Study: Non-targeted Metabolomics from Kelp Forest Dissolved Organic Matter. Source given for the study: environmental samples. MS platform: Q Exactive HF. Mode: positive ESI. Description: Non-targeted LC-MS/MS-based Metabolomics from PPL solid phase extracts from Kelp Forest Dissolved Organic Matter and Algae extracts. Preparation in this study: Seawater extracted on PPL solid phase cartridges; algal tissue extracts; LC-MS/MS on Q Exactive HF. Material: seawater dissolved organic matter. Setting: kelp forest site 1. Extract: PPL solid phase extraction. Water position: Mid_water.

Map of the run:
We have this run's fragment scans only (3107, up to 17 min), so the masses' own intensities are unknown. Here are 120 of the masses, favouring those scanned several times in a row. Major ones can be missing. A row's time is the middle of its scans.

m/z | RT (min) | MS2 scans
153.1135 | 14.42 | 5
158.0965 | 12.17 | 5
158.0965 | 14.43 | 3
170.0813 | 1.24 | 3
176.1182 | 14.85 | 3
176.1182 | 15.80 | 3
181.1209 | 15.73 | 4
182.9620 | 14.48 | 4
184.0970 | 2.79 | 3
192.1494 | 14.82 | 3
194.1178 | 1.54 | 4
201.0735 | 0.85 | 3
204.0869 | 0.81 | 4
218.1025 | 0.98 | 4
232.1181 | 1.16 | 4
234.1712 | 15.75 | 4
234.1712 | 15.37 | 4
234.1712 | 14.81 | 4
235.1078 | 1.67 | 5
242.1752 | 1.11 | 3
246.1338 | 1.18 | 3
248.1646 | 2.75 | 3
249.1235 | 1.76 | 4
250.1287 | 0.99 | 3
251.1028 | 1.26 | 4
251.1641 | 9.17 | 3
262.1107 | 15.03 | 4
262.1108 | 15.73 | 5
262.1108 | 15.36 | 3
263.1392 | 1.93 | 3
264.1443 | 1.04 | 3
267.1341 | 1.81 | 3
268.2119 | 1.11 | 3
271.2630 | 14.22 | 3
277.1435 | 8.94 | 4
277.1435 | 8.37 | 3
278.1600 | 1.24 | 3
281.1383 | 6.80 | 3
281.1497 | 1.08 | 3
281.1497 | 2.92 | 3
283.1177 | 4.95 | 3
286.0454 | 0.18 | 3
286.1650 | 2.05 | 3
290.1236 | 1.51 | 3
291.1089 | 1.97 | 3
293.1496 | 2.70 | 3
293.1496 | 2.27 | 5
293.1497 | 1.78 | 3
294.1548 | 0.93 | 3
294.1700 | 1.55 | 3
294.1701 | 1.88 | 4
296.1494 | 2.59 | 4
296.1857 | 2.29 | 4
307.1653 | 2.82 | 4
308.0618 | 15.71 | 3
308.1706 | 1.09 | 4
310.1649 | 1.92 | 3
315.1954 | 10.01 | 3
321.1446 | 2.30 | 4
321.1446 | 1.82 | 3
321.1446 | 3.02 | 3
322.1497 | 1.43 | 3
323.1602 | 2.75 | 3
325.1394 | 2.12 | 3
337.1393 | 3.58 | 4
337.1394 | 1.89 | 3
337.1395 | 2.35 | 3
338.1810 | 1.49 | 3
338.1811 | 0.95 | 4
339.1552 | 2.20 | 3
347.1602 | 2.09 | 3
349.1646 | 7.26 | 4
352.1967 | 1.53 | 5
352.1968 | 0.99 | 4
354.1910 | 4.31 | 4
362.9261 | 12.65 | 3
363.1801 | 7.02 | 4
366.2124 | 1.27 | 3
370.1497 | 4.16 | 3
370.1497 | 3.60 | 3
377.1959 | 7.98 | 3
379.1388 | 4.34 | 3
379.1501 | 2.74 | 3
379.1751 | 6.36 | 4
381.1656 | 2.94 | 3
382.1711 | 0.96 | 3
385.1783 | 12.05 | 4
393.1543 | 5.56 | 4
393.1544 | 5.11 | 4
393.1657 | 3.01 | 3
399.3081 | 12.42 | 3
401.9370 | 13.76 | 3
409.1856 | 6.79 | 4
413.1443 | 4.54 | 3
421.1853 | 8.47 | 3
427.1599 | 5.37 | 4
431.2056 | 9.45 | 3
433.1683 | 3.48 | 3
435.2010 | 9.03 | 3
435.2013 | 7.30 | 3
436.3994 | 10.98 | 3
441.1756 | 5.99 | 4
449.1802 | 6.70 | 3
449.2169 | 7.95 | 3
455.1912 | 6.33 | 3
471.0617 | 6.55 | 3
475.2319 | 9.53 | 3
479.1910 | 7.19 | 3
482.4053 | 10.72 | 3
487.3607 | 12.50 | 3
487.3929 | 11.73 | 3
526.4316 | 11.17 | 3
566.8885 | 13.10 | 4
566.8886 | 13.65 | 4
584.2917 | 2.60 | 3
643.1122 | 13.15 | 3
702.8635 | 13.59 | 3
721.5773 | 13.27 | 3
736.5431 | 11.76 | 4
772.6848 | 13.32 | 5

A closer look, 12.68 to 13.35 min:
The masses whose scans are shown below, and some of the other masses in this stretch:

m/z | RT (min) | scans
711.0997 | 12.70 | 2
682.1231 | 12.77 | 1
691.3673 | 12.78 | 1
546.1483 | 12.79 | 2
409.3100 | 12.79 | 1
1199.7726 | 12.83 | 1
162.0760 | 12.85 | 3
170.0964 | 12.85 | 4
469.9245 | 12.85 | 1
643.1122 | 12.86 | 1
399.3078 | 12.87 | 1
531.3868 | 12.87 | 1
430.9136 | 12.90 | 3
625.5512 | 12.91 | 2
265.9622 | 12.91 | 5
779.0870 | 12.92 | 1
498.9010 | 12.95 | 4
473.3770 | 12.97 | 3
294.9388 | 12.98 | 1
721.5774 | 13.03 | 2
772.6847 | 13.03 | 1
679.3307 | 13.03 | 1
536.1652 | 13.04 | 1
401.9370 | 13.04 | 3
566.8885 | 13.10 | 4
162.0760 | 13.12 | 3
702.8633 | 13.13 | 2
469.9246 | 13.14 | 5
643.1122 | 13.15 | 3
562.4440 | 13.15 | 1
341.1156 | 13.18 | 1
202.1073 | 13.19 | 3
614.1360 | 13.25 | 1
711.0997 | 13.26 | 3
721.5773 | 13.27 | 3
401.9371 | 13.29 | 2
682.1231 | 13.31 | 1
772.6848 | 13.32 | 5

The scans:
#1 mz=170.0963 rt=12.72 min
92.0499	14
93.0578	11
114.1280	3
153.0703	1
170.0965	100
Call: Composition C12H12N+; not identified further. Class: Benzene and substituted derivatives.
Assigned peaks: 92.0499 C6H6N+ (C6H6 lost) | 93.0578 C6H7N+• | 153.0703 C12H9+ (NH3 lost) | 170.0965 precursor

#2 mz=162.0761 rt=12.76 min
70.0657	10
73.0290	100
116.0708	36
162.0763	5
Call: Composition C6H12NO4+; not identified further.
Assigned peaks: 70.0657 C4H8N+ (C2H4O4 lost) | 73.0290 C3H5O2+ (C3H7NO2 lost) | 116.0708 C5H10NO2+ (CH2O2 lost) | 162.0763 precursor

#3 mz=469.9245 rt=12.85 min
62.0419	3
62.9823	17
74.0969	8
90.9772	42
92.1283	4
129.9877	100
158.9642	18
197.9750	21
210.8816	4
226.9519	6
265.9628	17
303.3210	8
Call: Reads as inorganic or metal-containing ion.

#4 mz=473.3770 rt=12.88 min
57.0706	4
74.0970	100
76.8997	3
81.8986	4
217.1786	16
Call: Ranked ion formulas (unconfirmed): C26H53N2O3S+, score 0.13. Small ions: 74.0970 C4H12N+.

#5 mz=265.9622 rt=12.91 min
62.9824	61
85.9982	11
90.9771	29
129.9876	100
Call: Reads as inorganic or metal-containing ion.

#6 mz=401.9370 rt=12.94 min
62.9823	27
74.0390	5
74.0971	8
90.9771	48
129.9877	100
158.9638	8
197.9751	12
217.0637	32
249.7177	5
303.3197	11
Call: Reads as inorganic or metal-containing ion.

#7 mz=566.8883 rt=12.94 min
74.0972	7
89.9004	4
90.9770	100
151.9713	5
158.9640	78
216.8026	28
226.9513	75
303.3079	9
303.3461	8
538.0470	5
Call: Reads as salt cluster ion.

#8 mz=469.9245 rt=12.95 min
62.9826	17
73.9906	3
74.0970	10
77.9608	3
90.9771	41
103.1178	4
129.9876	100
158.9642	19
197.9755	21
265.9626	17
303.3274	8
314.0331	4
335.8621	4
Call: Reads as inorganic or metal-containing ion.

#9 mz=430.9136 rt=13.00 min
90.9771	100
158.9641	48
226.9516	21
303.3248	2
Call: Reads as salt cluster ion.

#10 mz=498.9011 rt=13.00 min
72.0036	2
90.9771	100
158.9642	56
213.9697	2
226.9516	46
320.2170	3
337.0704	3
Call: Reads as salt cluster ion.

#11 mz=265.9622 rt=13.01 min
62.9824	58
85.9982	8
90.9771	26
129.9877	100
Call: Reads as inorganic or metal-containing ion.

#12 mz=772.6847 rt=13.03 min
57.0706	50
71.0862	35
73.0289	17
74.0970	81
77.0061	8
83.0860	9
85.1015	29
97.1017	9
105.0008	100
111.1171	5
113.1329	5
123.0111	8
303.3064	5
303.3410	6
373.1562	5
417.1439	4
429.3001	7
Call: Small ions: 113.1329 C8H17+, 97.1017 C7H13+, 85.1015 C6H13+, 83.0860 C6H11+, 74.0970 C4H12N+, 73.0289 C3H5O2+.

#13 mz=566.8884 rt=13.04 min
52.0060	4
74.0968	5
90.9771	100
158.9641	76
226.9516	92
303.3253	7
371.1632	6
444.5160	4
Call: Reads as salt cluster ion.

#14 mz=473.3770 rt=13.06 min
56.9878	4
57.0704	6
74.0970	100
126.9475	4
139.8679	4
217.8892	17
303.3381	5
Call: Ranked ion formulas (unconfirmed): C26H53N2O3S+, score 0.21. Small ions: 74.0970 C4H12N+, 57.0704 C4H9+.

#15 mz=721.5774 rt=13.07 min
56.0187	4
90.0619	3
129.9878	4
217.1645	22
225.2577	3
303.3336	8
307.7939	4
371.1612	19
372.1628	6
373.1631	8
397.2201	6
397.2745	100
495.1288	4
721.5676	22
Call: Likely formula C42H82O5S ([M+Na]+, ion C42H82NaO5S+). Another ion of the same compound would help confirm this.
Assigned peaks: 397.2745 C21H42NaO3S+

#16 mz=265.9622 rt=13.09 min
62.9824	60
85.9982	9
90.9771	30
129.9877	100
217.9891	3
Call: Reads as inorganic or metal-containing ion.

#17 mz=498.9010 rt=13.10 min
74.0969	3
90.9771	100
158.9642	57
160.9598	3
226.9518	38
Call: Reads as salt cluster ion.

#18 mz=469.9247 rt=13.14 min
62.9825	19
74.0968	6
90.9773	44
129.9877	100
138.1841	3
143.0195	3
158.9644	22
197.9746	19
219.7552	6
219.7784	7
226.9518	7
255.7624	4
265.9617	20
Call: Reads as inorganic or metal-containing ion.

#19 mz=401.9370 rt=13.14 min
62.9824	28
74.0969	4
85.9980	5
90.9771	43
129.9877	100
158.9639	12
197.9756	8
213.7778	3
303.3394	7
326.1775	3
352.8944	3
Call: Reads as inorganic or metal-containing ion.

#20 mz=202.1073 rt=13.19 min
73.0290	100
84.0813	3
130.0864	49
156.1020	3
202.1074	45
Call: Composition C9H16NO4+; not identified further.
Assigned peaks: 73.0290 C3H5O2+ | 130.0864 C6H12NO2+ (C3H4O2 lost) | 202.1074 precursor

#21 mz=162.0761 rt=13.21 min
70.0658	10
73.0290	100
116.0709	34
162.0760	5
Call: Composition C6H12NO4+; not identified further.
Assigned peaks: 70.0658 C4H8N+ (C2H4O4 lost) | 73.0290 C3H5O2+ (C3H7NO2 lost) | 116.0709 C5H10NO2+ (CH2O2 lost) | 162.0760 precursor

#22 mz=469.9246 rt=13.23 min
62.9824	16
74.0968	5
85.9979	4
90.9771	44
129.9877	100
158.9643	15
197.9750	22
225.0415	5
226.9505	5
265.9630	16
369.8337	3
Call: Reads as inorganic or metal-containing ion.

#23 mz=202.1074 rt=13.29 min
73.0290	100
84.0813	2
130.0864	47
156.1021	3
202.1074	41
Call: Composition C9H16NO4+; not identified further.
Assigned peaks: 73.0290 C3H5O2+ | 130.0864 C6H12NO2+ (C3H4O2 lost) | 202.1074 precursor

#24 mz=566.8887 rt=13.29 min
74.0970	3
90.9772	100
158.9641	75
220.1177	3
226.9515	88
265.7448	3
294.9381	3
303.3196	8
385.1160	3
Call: Reads as salt cluster ion.

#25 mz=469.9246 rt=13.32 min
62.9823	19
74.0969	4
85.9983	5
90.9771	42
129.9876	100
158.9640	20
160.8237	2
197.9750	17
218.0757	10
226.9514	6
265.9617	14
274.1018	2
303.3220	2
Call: Reads as inorganic or metal-containing ion.

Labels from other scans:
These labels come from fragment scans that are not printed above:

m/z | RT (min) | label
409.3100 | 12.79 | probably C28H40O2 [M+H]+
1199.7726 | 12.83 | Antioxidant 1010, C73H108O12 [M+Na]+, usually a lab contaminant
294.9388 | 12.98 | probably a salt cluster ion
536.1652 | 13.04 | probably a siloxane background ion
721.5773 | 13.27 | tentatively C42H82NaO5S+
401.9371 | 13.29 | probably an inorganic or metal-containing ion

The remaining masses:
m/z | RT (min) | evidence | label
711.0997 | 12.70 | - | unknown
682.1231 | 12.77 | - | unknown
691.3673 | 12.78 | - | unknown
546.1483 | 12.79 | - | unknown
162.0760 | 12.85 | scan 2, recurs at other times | C6H12NO4+ (perhaps background, or a peak's tail)
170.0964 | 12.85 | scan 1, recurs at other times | C12H12N+ (perhaps background, or a peak's tail)
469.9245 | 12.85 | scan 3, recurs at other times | probably an inorganic or metal-containing ion (perhaps background, or a peak's tail)
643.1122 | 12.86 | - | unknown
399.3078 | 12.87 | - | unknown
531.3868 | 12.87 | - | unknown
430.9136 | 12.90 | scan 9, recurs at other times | probably a salt cluster ion (perhaps background, or a peak's tail)
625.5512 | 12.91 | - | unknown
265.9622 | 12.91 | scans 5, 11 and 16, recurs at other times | probably an inorganic or metal-containing ion (perhaps background, or a peak's tail)
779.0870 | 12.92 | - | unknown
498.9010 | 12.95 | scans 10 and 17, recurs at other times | probably a salt cluster ion (perhaps background, or a peak's tail)
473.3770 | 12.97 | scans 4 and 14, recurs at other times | unknown (perhaps background, or a peak's tail)
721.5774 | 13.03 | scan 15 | probably C42H82O5S [M+Na]+
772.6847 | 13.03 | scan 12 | unknown
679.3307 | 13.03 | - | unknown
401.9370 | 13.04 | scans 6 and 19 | probably an inorganic or metal-containing ion
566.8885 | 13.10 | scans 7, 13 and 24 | probably a salt cluster ion
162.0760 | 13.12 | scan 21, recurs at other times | C6H12NO4+ (perhaps background, or a peak's tail)
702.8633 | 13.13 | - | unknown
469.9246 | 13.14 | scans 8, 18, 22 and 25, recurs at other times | probably an inorganic or metal-containing ion (perhaps background, or a peak's tail)
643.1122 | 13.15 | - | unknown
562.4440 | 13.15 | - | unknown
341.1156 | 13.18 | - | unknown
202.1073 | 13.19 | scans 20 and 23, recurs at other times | C9H16NO4+ (perhaps background, or a peak's tail)
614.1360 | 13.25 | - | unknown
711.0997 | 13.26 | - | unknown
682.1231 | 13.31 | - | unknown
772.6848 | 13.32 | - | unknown